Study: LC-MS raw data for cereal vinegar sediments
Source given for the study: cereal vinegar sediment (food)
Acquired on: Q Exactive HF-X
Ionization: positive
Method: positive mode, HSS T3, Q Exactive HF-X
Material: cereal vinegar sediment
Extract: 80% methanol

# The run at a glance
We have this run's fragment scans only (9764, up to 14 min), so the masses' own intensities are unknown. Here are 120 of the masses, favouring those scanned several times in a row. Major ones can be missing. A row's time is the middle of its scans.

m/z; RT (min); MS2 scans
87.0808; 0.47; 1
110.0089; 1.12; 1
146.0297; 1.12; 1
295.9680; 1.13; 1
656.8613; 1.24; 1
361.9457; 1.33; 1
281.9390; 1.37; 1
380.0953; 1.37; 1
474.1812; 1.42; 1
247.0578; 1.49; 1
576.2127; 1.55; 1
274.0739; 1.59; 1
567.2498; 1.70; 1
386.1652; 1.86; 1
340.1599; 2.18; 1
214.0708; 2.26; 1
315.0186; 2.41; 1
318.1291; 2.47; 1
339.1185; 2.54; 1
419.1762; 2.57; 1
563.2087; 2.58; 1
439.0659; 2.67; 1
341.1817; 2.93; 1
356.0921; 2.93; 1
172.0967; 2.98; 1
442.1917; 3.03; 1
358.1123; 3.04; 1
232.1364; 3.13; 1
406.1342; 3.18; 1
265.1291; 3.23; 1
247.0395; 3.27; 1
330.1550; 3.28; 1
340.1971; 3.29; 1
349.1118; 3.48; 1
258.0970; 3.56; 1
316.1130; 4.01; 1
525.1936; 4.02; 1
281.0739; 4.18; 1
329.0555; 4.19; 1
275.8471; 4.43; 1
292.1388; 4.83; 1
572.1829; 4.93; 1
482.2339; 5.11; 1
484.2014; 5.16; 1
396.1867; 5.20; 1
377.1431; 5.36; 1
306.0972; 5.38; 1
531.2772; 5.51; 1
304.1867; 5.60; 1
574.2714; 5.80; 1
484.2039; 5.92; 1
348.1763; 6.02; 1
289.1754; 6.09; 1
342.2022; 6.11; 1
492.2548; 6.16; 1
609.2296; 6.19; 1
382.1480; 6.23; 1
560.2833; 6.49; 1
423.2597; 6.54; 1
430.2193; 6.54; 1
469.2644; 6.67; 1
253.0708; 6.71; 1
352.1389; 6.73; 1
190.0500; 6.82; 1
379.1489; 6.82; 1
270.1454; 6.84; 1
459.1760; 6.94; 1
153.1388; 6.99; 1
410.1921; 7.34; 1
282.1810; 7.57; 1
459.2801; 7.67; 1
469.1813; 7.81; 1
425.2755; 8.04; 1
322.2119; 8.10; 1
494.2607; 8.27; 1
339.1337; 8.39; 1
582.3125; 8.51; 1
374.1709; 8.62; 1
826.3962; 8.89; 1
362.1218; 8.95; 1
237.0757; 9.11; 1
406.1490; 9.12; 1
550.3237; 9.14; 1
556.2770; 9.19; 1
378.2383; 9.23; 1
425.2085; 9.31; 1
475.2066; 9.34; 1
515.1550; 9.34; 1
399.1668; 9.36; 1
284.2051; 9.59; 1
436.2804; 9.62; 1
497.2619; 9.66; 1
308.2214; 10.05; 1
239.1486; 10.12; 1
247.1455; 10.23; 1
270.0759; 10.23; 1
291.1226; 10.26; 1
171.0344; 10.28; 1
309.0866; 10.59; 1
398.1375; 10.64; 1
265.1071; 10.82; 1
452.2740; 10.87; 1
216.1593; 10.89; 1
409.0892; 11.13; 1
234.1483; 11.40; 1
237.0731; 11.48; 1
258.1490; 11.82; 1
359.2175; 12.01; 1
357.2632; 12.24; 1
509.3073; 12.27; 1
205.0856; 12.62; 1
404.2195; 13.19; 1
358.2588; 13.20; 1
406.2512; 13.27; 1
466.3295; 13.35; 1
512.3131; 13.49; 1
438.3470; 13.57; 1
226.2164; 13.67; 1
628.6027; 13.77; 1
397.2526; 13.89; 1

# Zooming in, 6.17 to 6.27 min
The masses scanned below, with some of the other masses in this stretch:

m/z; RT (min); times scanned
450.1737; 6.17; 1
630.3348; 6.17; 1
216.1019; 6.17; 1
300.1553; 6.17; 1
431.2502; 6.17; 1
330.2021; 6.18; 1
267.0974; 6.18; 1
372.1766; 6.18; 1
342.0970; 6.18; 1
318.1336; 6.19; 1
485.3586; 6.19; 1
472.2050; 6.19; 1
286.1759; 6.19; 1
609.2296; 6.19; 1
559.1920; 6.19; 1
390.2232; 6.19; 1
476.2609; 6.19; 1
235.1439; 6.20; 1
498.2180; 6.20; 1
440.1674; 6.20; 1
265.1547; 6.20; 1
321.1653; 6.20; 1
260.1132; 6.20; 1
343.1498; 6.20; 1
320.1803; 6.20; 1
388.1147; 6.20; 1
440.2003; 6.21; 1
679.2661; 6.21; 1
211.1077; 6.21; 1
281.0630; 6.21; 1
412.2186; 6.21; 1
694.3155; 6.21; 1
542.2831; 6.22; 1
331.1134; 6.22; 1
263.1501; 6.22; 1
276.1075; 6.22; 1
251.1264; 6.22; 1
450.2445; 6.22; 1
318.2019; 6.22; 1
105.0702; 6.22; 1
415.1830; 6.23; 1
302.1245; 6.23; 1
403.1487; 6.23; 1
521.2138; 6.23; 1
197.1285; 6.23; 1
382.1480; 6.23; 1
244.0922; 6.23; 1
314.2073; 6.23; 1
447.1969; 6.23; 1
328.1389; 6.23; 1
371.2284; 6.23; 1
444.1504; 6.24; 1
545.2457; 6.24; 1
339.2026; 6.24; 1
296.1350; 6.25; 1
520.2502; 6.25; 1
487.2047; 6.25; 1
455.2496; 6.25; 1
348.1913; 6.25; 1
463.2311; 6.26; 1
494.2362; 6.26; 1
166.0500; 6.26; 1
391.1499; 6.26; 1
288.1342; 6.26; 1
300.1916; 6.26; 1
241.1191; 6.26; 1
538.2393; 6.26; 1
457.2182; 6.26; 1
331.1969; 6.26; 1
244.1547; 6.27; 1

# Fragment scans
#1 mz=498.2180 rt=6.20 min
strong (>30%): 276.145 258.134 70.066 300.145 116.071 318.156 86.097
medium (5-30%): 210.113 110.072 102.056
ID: Losses from the precursor: C6H12O6 to 318.156. Assigned ions: 318.156 C14H24NO7+, 300.145 C14H22NO6+, 276.145 C12H22NO6+, 258.134 C12H20NO5+, 116.071 C5H10NO2+, 70.066 C4H8N+. Tentative composition C20H36NO13+.

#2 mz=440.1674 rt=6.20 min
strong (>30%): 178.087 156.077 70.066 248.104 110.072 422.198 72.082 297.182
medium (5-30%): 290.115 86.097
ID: Fragments with one fitting formula: 156.077 C6H10N3O2+, 110.072 C5H8N3+, 86.097 C5H12N+, 72.082 C4H10N+, 70.066 C4H8N+. Possible markers: 110.072 (histidine immonium), 86.097 (leucine or isoleucine immonium), 70.066 (proline immonium). No confident formula. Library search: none.

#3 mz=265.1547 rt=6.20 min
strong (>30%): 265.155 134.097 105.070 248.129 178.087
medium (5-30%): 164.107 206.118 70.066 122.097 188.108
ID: Composition C14H21N2O3+; not identified further.

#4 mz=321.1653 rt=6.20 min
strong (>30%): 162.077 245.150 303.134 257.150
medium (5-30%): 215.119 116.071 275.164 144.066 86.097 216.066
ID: Ion C13H25N2O7+, likely [M+H]+ of C13H24N2O7; structure open.

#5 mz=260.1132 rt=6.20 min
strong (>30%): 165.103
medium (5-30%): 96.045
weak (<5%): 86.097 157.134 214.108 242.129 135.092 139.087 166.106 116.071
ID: Tentative composition C11H18NO6+. This ion alone may not settle the call. Much of the strong signal is not assigned to this ion.

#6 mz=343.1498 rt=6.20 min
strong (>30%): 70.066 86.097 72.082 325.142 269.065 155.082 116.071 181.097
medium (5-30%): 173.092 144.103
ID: Assigned product ions: 86.097 C5H12N+, 72.082 C4H10N+, 70.066 C4H8N+. Tentative composition C15H23N2O7+.

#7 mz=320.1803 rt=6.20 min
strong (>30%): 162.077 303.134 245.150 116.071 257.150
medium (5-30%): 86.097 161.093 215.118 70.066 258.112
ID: Losses from the precursor: C2H5NO2 to 245.150. Fragments with one fitting formula: 161.093 C6H13N2O3+, 116.071 C5H10NO2+, 86.097 C5H12N+, 70.066 C4H8N+. Possible markers: 86.097 (leucine or isoleucine immonium), 70.066 (proline immonium). No confident formula. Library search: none.

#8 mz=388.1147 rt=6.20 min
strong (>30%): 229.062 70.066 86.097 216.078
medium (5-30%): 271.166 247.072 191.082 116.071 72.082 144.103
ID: Fragments with one fitting formula: 144.103 C7H14NO2+, 116.071 C5H10NO2+, 86.097 C5H12N+, 72.082 C4H10N+, 70.066 C4H8N+. Possible markers: 86.097 (leucine or isoleucine immonium), 70.066 (proline immonium). Tentative formulas, best first: C13H23N3NaO7S+, score 0.23. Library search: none.

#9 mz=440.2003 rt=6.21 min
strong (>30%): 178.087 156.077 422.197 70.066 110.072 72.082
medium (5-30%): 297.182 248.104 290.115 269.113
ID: Fragments with one fitting formula: 156.077 C6H10N3O2+, 110.072 C5H8N3+, 72.082 C4H10N+, 70.066 C4H8N+. Possible markers: 110.072 (histidine immonium), 70.066 (proline immonium). No confident formula. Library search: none.

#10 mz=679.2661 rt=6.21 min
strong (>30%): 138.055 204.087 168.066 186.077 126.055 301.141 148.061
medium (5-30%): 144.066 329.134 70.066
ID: [M+H]+, C27H42N4O16, CC(=O)NC1C(OC2C3COC(O3)C(NC(C)=O)C2OC(C)C(=O)NC(C)C(=O)NC(CCC(=O)O)C(=O)O)OC(CO)C(O)C1O, (NAG)(anNAM)-Ae [level 2]

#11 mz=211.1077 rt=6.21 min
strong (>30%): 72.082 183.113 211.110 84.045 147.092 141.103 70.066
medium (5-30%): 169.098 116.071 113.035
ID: Assigned ions: 183.113 C9H15N2O2+, 84.045 C4H6NO+, 72.082 C4H10N+. Composition C10H15N2O3+; not identified further.

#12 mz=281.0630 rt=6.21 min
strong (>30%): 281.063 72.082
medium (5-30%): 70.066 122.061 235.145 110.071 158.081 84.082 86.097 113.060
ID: Fragments with one fitting formula: 113.060 C6H9O2+, 110.071 C5H8N3+, 72.082 C4H10N+, 70.066 C4H8N+. Possible markers: 110.071 (histidine immonium), 70.066 (proline immonium). No confident formula. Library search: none.

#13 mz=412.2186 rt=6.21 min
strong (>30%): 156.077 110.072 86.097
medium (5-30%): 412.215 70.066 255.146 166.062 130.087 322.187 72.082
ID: Peaks explained: 255.146 C11H19N4O3+, 166.062 C7H8N3O2+, 156.077 C6H10N3O2+, 110.072 C5H8N3+, 86.097 C5H12N+, 70.066 C4H8N+. Ion C18H30N5O6+, likely [M+H]+ of C18H29N5O6; structure open.

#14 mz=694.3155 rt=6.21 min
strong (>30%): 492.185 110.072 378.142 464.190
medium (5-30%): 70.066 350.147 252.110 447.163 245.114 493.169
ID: Fragments with one fitting formula: 110.072 C5H8N3+, 70.066 C4H8N+. Possible markers: 110.072 (histidine immonium), 70.066 (proline immonium). No confident formula. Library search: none.

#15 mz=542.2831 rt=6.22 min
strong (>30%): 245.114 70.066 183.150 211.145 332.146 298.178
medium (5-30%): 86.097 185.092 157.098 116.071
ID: Fragments with one fitting formula: 157.098 C7H13N2O2+, 116.071 C5H10NO2+, 86.097 C5H12N+, 70.066 C4H8N+. Possible markers: 86.097 (leucine or isoleucine immonium), 70.066 (proline immonium). Tentative formulas, best first: C27H41N3NaO7+, score 0.11. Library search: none.

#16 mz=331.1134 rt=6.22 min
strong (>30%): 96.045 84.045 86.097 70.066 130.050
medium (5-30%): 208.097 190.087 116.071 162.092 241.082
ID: Tentative formulas, best first: C13H19N2O8+, score 0.86. The first would be C13H18N2O8 as [M+H]+. Under C13H19N2O8+: fragment formulas: 96.045 C5H6NO+, 86.097 C5H12N+, 84.045 C4H6NO+, 70.066 C4H8N+. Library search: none.

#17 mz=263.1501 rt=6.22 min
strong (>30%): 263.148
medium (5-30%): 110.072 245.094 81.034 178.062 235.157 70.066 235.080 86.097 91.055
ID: Losses from the precursor: CO to 235.157. Fragments with one fitting formula: 110.072 C5H8N3+, 86.097 C5H12N+, 70.066 C4H8N+. Possible markers: 110.072 (histidine immonium), 86.097 (leucine or isoleucine immonium), 70.066 (proline immonium). No confident formula. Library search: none.

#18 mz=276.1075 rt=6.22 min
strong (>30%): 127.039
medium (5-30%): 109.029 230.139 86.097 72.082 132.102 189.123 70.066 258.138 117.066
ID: Composition C11H18NO7+; not identified further.

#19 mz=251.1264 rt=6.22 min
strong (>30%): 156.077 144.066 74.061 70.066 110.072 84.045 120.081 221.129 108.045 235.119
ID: Fragments with one fitting formula: 156.077 C6H10N3O2+, 110.072 C5H8N3+, 84.045 C4H6NO+, 74.061 C3H8NO+, 70.066 C4H8N+. Possible markers: 110.072 (histidine immonium), 84.045 (glutamate or glutamine fragment), 70.066 (proline immonium). No confident formula. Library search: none.

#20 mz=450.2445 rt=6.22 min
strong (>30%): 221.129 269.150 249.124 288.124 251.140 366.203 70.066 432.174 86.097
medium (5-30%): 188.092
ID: Fragments with one fitting formula: 86.097 C5H12N+, 70.066 C4H8N+. Possible markers: 86.097 (leucine or isoleucine immonium), 70.066 (proline immonium). No confident formula. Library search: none.

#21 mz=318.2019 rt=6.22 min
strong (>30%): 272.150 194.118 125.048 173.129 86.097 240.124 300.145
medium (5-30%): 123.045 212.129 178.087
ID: Tentative composition C14H28N3O5+. This ion alone may not settle the call.

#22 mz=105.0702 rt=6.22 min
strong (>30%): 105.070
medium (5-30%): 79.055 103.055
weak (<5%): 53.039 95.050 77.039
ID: Composition C8H9+; not identified further.

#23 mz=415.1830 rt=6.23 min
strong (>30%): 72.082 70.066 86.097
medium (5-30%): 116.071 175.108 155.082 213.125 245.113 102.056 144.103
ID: Fragments with one fitting formula: 116.071 C5H10NO2+, 102.056 C4H8NO2+, 86.097 C5H12N+, 72.082 C4H10N+, 70.066 C4H8N+. Possible markers: 86.097 (leucine or isoleucine immonium), 70.066 (proline immonium). No confident formula. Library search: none.

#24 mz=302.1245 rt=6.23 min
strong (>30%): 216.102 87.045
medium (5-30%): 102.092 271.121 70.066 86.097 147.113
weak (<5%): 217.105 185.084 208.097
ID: Fragments with one fitting formula: 147.113 C6H15N2O2+, 102.092 C5H12NO+, 87.045 C4H7O2+, 86.097 C5H12N+, 70.066 C4H8N+. Tentative formulas, best first: C14H16N5O3+, score 0.68. The first would be C14H15N5O3 as [M+H]+. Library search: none.

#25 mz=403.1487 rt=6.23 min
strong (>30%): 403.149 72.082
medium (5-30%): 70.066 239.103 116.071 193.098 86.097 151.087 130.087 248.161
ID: Tentative formulas, best first: C20H23N2O7+, score 0.54. The first would be C20H22N2O7 as [M+H]+. Under C20H23N2O7+: assigned ions: 72.082 C4H10N+, 70.066 C4H8N+. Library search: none.

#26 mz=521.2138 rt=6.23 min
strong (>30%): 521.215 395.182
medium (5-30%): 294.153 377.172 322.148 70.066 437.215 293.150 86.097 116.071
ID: Fragments with one fitting formula: 116.071 C5H10NO2+, 86.097 C5H12N+, 70.066 C4H8N+. Possible markers: 86.097 (leucine or isoleucine immonium), 70.066 (proline immonium). No confident formula. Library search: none.

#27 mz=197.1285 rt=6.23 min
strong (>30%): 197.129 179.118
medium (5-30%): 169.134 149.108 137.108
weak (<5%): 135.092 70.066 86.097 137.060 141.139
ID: Composition C10H17N2O2+; not identified further.

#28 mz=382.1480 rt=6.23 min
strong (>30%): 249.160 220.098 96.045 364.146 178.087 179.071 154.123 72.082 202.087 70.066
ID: Losses from the precursor: C6H12O6 to 202.087, C8H13NO5 to 179.071. Fragments with one fitting formula: 154.123 C9H16NO+, 96.045 C5H6NO+, 72.082 C4H10N+, 70.066 C4H8N+. Possible markers: 70.066 (proline immonium). No confident formula. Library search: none.

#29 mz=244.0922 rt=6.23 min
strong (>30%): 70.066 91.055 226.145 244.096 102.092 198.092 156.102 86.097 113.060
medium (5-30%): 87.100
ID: Fragments with one fitting formula: 113.060 C6H9O2+, 102.092 C5H12NO+, 91.055 C7H7+, 86.097 C5H12N+, 70.066 C4H8N+. Possible markers: 91.055 (benzyl or tropylium), 86.097 (leucine or isoleucine immonium), 70.066 (proline immonium). No confident formula. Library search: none.

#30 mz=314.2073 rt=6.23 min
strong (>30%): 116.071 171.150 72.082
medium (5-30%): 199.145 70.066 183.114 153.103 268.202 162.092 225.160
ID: [M+H]+ of C15H27N3O4; a weak lead is Val-Val-Pro, CC(C)C(N)C(=O)NC(C(=O)N1CCCC1C(=O)O)C(C)C or something close to it.

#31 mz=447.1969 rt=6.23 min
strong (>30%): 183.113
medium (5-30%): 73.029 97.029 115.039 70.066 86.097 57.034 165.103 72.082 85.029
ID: Tentative composition C19H31N2O10+.

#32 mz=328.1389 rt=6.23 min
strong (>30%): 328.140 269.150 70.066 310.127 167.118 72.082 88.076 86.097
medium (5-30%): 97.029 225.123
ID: Tentative composition C15H22NO7+. A better scan would help confirm this.

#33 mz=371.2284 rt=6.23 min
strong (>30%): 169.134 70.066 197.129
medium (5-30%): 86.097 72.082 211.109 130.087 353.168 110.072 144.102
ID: Tentative composition C17H31N4O5+.

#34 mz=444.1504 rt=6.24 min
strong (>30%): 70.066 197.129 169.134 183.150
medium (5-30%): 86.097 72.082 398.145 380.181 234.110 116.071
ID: Fragments with one fitting formula: 169.134 C9H17N2O+, 116.071 C5H10NO2+, 86.097 C5H12N+, 72.082 C4H10N+, 70.066 C4H8N+. Possible markers: 86.097 (leucine or isoleucine immonium), 70.066 (proline immonium). No confident formula. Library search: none.

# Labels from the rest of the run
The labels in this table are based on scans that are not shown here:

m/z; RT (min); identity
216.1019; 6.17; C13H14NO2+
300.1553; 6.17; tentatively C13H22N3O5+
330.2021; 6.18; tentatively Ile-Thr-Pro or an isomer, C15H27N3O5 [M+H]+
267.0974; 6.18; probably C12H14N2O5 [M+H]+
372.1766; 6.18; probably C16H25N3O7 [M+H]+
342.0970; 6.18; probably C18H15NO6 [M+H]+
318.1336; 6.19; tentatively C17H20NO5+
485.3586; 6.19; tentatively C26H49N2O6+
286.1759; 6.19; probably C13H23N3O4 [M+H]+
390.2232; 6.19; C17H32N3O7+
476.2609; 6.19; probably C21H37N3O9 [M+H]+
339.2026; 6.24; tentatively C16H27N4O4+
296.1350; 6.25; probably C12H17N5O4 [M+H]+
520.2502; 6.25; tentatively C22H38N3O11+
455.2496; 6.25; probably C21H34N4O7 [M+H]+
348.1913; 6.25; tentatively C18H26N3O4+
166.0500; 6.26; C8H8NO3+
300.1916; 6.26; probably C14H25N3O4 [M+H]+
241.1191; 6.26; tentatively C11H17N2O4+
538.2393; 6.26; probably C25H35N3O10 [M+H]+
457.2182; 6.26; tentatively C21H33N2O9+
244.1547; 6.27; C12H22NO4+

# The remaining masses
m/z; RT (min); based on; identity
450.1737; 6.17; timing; probably [M+K]+ of the molecule that gives 412.2186 (C18H29N5O6)
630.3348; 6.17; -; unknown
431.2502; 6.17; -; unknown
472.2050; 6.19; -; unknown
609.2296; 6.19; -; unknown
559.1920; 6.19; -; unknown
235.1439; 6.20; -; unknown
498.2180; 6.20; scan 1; tentatively C20H36NO13+
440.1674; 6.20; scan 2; unknown
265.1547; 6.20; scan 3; C14H21N2O3+
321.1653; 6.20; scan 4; probably C13H24N2O7 [M+H]+
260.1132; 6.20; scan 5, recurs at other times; tentatively C11H18NO6+ (the spectrum may be mixed) (perhaps background, or a peak's tail)
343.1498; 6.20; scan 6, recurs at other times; tentatively C15H23N2O7+ (perhaps background, or a peak's tail)
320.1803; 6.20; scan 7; unknown
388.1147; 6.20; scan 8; unknown
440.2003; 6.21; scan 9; unknown
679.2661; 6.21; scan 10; putatively (NAG)(anNAM)-Ae, C27H42N4O16 [M+H]+
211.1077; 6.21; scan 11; C10H15N2O3+
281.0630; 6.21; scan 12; unknown
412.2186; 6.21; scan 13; probably C18H29N5O6 [M+H]+
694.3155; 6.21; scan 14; unknown
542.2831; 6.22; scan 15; unknown
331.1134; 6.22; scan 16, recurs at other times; unknown (perhaps background, or a peak's tail)
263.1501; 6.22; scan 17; unknown
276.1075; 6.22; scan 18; C11H18NO7+
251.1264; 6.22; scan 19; unknown
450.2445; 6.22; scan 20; unknown
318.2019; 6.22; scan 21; tentatively C14H28N3O5+
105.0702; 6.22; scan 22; C8H9+
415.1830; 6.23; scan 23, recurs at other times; unknown (perhaps background, or a peak's tail)
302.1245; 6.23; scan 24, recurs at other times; unknown (perhaps background, or a peak's tail)
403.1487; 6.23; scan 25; unknown
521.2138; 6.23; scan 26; unknown
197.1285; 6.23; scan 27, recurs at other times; C10H17N2O2+ (perhaps background, or a peak's tail)
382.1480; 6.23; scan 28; unknown
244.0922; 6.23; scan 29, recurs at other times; unknown (perhaps background, or a peak's tail)
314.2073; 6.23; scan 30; tentatively Val-Val-Pro or an isomer, C15H27N3O4 [M+H]+
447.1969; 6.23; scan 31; tentatively C19H31N2O10+
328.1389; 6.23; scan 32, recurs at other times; tentatively C15H22NO7+ (perhaps background, or a peak's tail)
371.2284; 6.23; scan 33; tentatively C17H31N4O5+
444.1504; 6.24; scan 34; unknown
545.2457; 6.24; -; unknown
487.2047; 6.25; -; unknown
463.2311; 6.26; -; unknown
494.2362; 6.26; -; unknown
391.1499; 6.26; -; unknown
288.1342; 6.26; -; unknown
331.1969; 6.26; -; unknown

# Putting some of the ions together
- At 6.21 min, 2 masses probably come from one molecule, C18H29N5O6: 412.2186 [M+H]+ and 450.1737 [M+K]+.